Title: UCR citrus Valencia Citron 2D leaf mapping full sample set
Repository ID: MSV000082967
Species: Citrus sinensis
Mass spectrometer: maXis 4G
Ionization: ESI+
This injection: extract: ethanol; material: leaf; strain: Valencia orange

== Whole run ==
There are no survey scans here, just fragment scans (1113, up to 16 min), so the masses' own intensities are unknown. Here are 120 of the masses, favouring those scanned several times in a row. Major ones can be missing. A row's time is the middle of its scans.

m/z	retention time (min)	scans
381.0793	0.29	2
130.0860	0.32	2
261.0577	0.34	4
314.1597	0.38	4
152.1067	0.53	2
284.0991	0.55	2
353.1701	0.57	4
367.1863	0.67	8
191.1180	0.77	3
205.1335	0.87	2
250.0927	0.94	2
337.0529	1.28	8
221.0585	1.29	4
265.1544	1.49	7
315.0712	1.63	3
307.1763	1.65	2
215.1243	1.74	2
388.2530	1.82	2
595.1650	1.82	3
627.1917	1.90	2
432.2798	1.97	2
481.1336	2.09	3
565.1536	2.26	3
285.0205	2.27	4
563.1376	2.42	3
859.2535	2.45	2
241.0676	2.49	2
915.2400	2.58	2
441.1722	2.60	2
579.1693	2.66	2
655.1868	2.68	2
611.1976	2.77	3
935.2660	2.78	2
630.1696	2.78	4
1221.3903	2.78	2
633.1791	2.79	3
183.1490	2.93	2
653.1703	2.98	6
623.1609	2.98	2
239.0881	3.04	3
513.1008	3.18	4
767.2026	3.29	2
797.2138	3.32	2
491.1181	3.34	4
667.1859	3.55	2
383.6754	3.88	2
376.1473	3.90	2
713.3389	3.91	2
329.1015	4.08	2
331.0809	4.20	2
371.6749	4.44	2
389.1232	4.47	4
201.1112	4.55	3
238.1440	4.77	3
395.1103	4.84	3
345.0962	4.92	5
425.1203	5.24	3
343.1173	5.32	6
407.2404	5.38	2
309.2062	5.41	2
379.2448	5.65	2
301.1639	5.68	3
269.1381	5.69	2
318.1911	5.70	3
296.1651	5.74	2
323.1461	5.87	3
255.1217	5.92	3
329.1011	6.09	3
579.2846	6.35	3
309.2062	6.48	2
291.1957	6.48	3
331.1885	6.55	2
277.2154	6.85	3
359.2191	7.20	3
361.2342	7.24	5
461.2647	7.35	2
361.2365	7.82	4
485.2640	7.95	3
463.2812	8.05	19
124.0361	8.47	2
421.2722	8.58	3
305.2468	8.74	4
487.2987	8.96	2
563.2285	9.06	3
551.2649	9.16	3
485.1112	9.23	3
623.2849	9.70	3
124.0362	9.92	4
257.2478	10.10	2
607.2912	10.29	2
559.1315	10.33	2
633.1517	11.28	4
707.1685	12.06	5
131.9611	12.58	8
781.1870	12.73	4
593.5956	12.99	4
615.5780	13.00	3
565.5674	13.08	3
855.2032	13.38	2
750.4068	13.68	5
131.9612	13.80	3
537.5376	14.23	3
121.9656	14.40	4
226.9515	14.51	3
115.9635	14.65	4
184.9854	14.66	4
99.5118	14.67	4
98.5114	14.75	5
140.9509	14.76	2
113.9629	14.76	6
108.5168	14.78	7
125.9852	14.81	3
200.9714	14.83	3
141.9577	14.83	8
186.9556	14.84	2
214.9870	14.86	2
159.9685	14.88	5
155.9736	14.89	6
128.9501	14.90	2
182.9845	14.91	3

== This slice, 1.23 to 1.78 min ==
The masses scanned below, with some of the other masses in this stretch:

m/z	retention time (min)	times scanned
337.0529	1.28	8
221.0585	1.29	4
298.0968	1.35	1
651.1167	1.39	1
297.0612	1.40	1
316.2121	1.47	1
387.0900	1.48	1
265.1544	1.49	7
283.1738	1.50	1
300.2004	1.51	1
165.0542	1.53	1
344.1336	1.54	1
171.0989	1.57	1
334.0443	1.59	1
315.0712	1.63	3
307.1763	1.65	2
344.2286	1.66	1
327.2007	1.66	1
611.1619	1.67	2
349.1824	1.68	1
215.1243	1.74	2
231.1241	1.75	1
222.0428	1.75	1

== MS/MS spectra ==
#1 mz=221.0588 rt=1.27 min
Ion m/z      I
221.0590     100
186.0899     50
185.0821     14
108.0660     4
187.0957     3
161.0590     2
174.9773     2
Likely formula C10H9ClN4 ([M+H]+, ion C10H10ClN4+). This scan alone may not settle the call.
Chance of each structure for C10H9ClN4 [M+H]+:
  4-N-(6-chloropyridazin-3-yl)benzene-1,4-diamine, Nc1ccc(Nc2ccc(Cl)nn2)cc1, p=0.26
  4-N-(5-chloropyrimidin-2-yl)benzene-1,4-diamine, Nc1ccc(Nc2ncc(Cl)cn2)cc1, p=0.04
  Nc1ccc(Nc2nccc(Cl)n2)cc1 (in silico), p=0.03
  something else, p=0.67
Annotated peaks:
  221.0590 C10H10ClN4+ (precursor)
  185.0821 C10H9N4+ (HCl lost)

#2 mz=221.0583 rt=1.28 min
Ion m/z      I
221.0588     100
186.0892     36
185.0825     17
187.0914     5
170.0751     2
Likely formula C10H9ClN4 ([M+H]+, ion C10H10ClN4+).
Chance of each structure for C10H9ClN4 [M+H]+:
  4-N-(6-chloropyridazin-3-yl)benzene-1,4-diamine, Nc1ccc(Nc2ccc(Cl)nn2)cc1, p=0.29
  4-N-(5-chloropyrimidin-2-yl)benzene-1,4-diamine, Nc1ccc(Nc2ncc(Cl)cn2)cc1, p=0.04
  Nc1ccc(Nc2nccc(Cl)n2)cc1 (in silico), p=0.03
  something else, p=0.64
Annotated peaks:
  221.0588 C10H10ClN4+ (precursor)
  185.0825 C10H9N4+ (HCl lost)

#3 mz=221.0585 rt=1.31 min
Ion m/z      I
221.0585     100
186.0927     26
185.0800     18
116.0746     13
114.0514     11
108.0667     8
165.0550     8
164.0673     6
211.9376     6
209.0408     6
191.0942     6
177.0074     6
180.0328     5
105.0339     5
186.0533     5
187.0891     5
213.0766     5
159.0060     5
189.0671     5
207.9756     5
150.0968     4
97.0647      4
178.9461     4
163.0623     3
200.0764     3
The ion is C10H10ClN4+. This scan alone may not settle the call.

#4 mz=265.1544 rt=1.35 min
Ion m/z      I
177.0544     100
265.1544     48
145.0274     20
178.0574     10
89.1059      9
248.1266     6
[M+H]+ of Feruloylputrescine (C14H20N2O3); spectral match. COc1cc(C=CC(=O)NCCCCN)ccc1O.
Annotated peaks:
  265.1544 C14H21N2O3+ (precursor)
  248.1266 C14H18NO3+ (NH3 lost)
  177.0544 C10H9O3+ feruloyl acylium
  145.0274 C9H5O2+
  89.1059 C4H13N2+ (piece *NCCCCN)

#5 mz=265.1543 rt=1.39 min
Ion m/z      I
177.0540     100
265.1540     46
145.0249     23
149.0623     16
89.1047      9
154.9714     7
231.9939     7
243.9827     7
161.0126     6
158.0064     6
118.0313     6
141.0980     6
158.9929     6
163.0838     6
Likely Feruloylputrescine, COc1cc(C=CC(=O)NCCCCN)ccc1O or a close isomer (C14H20N2O3, [M+H]+). This scan alone may not settle the call.
Chance of each structure for C14H20N2O3 [M+H]+:
  Feruloylputrescine, COc1cc(C=CC(=O)NCCCCN)ccc1O, p=0.42
  COc1ccc(C=CC(=O)NCCCCN)cc1O, p=0.16
  something else, p=0.42
Annotated peaks:
  265.1540 C14H21N2O3+ (precursor)
  177.0540 C10H9O3+ (C4H12N2 lost)

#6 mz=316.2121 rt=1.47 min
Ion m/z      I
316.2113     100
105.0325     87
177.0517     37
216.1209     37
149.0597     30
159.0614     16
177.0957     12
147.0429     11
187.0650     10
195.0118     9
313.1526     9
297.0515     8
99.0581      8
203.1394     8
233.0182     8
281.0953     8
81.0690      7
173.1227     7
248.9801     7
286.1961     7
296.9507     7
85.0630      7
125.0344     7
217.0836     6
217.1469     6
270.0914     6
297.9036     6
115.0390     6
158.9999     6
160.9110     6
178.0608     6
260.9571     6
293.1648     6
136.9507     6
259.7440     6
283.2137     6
Best ion formula, uncertain: C16H30NO5+. This scan alone may not settle the call.
Chance of each structure for C16H29NO5 [M+H]+:
  COC(=O)CCC(=O)OCCN1C(C)(C)CC(O)CC1(C)C, p=0.27
  C=C(CC(=O)OC)OOCCN1C(C)(C)CC(O)CC1(C)C, p=0.12
  something else, p=0.61
Annotated peaks:
  316.2113 C16H30NO5+ (precursor)
  216.1209 C10H18NO4+ (C6H12O lost)
  149.0597 C9H9O2+
  147.0429 C9H7O2+
  115.0390 C5H7O3+
  105.0325 C7H5O+
  81.0690 C6H9+

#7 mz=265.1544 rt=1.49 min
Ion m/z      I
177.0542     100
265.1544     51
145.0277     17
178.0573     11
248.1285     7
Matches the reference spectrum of Feruloylputrescine. Formula C14H20N2O3, ion [M+H]+, structure COc1cc(C=CC(=O)NCCCCN)ccc1O.
Annotated peaks:
  265.1544 C14H21N2O3+ (precursor)
  248.1285 C14H18NO3+ (NH3 lost)
  177.0542 C10H9O3+ feruloyl acylium
  145.0277 C9H5O2+

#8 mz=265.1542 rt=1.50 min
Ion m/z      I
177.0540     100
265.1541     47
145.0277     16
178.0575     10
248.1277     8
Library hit: Feruloylputrescine; C14H20N2O3; [M+H]+; COc1cc(C=CC(=O)NCCCCN)ccc1O.
Annotated peaks:
  265.1541 C14H21N2O3+ (precursor)
  248.1277 C14H18NO3+ (NH3 lost)
  177.0540 C10H9O3+ feruloyl acylium
  145.0277 C9H5O2+

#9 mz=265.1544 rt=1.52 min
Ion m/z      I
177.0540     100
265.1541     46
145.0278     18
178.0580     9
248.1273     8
[M+H]+ of C14H20N2O3: Feruloylputrescine, COc1cc(C=CC(=O)NCCCCN)ccc1O. Likely class: Cinnamic acids and derivatives.
Chance of each structure for C14H20N2O3 [M+H]+:
  Feruloylputrescine, COc1cc(C=CC(=O)NCCCCN)ccc1O, p=0.99
  something else, p=0.01
Annotated peaks:
  265.1541 C14H21N2O3+ (precursor)
  248.1273 C14H18NO3+ (NH3 lost)
  177.0540 C10H9O3+ feruloyl acylium
  145.0278 C9H5O2+

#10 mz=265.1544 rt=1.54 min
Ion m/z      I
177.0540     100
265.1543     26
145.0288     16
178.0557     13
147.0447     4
Likely Feruloylputrescine, COc1cc(C=CC(=O)NCCCCN)ccc1O (C14H20N2O3, [M+H]+). This scan alone may not settle the call.
Chance of each structure for C14H20N2O3 [M+H]+:
  Feruloylputrescine, COc1cc(C=CC(=O)NCCCCN)ccc1O, p=0.74
  something else, p=0.26
Annotated peaks:
  265.1543 C14H21N2O3+ (precursor)
  177.0540 C10H9O3+ feruloyl acylium
  147.0447 C9H7O2+ coumaroyl acylium
  145.0288 C9H5O2+

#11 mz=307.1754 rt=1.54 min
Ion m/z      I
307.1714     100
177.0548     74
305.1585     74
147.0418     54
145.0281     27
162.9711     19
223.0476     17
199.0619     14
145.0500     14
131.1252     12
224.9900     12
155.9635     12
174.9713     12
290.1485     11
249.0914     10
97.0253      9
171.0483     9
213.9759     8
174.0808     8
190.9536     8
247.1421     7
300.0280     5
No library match. Candidate ion formulas, none certain: C15H23N4O3+, score 0.68. The first would be C15H22N4O3 as [M+H]+. Assuming C15H23N4O3+: fragments: 290.1485 C15H20N3O3+, 247.1421 C14H19N2O2+, 177.0548 C10H9O3+, 145.0500 C7H5N4+, 145.0281 C9H5O2+. Precursor loses NH3 to 290.1485.

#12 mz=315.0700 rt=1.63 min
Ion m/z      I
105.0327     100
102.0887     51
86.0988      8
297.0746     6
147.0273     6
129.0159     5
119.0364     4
Tentatively 2-benzoyloxy-3,4,5-trihydroxyhexanedioic acid, O=C(OC(C(=O)O)C(O)C(O)C(O)C(=O)O)c1ccccc1 (C13H14O9, [M+H]+). This scan alone may not settle the call.
Chance of each structure for C13H14O9 [M+H]+:
  2-benzoyloxy-3,4,5-trihydroxyhexanedioic acid, O=C(OC(C(=O)O)C(O)C(O)C(O)C(=O)O)c1ccccc1, p=0.59
  something else, p=0.41
Annotated peaks:
  147.0273 C5H7O5+ (C8H8O4 lost)
  105.0327 C7H5O+

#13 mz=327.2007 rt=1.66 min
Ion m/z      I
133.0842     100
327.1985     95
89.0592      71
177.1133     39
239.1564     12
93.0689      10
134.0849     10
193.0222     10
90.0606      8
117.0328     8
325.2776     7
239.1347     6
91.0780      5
Likely heptaethylene glycol, OCCOCCOCCOCCOCCOCCOCCO (C14H30O8, [M+H]+). This scan alone may not settle the call.
Chance of each structure for C14H30O8 [M+H]+:
  heptaethylene glycol, OCCOCCOCCOCCOCCOCCOCCO, p=0.74
  something else, p=0.26
Annotated peaks:
  327.1985 C14H31O8+ (precursor)
  133.0842 C6H13O3+ (piece *CCOCCOCCO)
  117.0328 C8H5O+
  93.0689 C7H9+
  89.0592 C4H9O2+ (piece *CCOCCO)

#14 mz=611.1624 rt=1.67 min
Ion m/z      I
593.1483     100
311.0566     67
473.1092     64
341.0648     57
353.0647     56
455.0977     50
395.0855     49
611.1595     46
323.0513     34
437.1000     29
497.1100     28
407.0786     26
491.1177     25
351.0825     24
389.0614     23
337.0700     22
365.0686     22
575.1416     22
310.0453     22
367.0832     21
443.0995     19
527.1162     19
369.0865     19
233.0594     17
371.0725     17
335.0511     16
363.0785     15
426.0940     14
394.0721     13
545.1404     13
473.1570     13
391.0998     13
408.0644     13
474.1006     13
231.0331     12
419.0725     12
The ion is C27H31O16+.
Annotated peaks:
  611.1595 C27H31O16+ (precursor)
  593.1483 C27H29O15+ (H2O lost)
  575.1416 C27H27O14+ (2 H2O lost)
  527.1162 C26H23O12+
  491.1177 C23H23O12+ (C4H8O4 lost)
  407.0786 C15H19O13+
  391.0998 C19H19O9+
  371.0725 C19H15O8+
  369.0865 C9H21O15+
  365.0686 C13H17O12+
  363.0785 C10H19O14+
  353.0647 C19H13O7+
  351.0825 C20H15O6+
  341.0648 C18H13O7+
  337.0700 C19H13O6+
  335.0511 C19H11O6+
  311.0566 C17H11O6+
  233.0594 C16H9O2+

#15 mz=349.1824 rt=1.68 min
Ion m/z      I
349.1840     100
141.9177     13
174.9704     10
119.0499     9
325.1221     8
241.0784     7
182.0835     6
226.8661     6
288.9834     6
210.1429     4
Elutes with scan 13, and together they fit one molecule, C14H30O8, as [M+H]+ there and [M+Na]+ here. The ion is then C14H30NaO8+.

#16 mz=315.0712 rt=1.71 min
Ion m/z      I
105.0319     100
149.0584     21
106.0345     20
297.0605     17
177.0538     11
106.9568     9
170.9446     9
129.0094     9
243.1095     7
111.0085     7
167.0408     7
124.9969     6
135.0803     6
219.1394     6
Best ion formula, uncertain: C13H15O9+.
Chance of each structure for C13H14O9 [M+H]+:
  2-benzoyloxy-3,4,5-trihydroxyhexanedioic acid, O=C(OC(C(=O)O)C(O)C(O)C(O)C(=O)O)c1ccccc1, p=0.48
  something else, p=0.52
Annotated peaks:
  297.0605 C13H13O8+ (H2O lost)
  177.0538 C10H9O3+ (C3H6O6 lost)
  149.0584 C9H9O2+ (C4H6O7 lost)
  135.0803 C9H11O+ (C4H4O8 lost)
  111.0085 C5H3O3+
  105.0319 C7H5O+

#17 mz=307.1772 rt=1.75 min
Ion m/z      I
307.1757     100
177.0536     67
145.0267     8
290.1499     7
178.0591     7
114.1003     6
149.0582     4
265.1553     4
Likely Feruloyl agmatine, COc1cc(C=CC(=O)NCCCCNC(=N)N)ccc1O (C15H22N4O3, [M+H]+). Likely class: Cinnamic acids and derivatives.
Chance of each structure for C15H22N4O3 [M+H]+:
  Feruloyl agmatine, COc1cc(C=CC(=O)NCCCCNC(=N)N)ccc1O, p=0.74
  something else, p=0.26
Annotated peaks:
  307.1757 C15H23N4O3+ (precursor)
  290.1499 C15H20N3O3+ (NH3 lost)
  265.1553 C14H21N2O3+ (CH2N2 lost)
  177.0536 C10H9O3+ feruloyl acylium

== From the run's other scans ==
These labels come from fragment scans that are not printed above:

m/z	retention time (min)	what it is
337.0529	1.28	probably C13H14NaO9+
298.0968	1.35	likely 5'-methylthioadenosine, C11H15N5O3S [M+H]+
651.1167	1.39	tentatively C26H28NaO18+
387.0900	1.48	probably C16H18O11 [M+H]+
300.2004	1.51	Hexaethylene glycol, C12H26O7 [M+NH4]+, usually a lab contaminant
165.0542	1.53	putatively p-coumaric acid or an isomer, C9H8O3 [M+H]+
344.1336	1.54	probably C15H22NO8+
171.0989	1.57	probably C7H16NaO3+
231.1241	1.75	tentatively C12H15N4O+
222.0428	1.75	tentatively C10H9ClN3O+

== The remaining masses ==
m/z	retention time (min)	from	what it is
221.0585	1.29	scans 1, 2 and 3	probably C10H9ClN4 [M+H]+
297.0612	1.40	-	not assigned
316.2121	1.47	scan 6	tentatively C16H30NO5+
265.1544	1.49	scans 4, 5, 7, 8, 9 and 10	putatively Feruloylputrescine, C14H20N2O3 [M+H]+
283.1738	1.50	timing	probably [M+H]+ of the molecule that gives 300.2004 (Hexaethylene glycol), usually a lab contaminant
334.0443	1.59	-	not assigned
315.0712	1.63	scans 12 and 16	tentatively 2-benzoyloxy-3,4,5-trihydroxyhexanedioic acid, C13H14O9 [M+H]+
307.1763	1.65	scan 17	likely Feruloyl agmatine, C15H22N4O3 [M+H]+
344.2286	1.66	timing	probably [M+NH4]+ of the molecule that gives 327.2007 (likely heptaethylene glycol), usually a lab contaminant
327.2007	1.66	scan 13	likely heptaethylene glycol, C14H30O8 [M+H]+, usually a lab contaminant
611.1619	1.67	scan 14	C27H31O16+
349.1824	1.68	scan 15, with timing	probably [M+Na]+ of the molecule that gives 327.2007 (likely heptaethylene glycol), usually a lab contaminant
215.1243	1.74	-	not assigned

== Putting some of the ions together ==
- At 1.51 min, 2 masses probably come from one molecule, Hexaethylene glycol (C12H26O7), usually a lab contaminant: 300.2004 [M+NH4]+ and 283.1738 [M+H]+.
- At 1.66 min, 3 masses probably come from one molecule, likely heptaethylene glycol (C14H30O8), usually a lab contaminant: 327.2007 [M+H]+, 349.1824 [M+Na]+ and 344.2286 [M+NH4]+.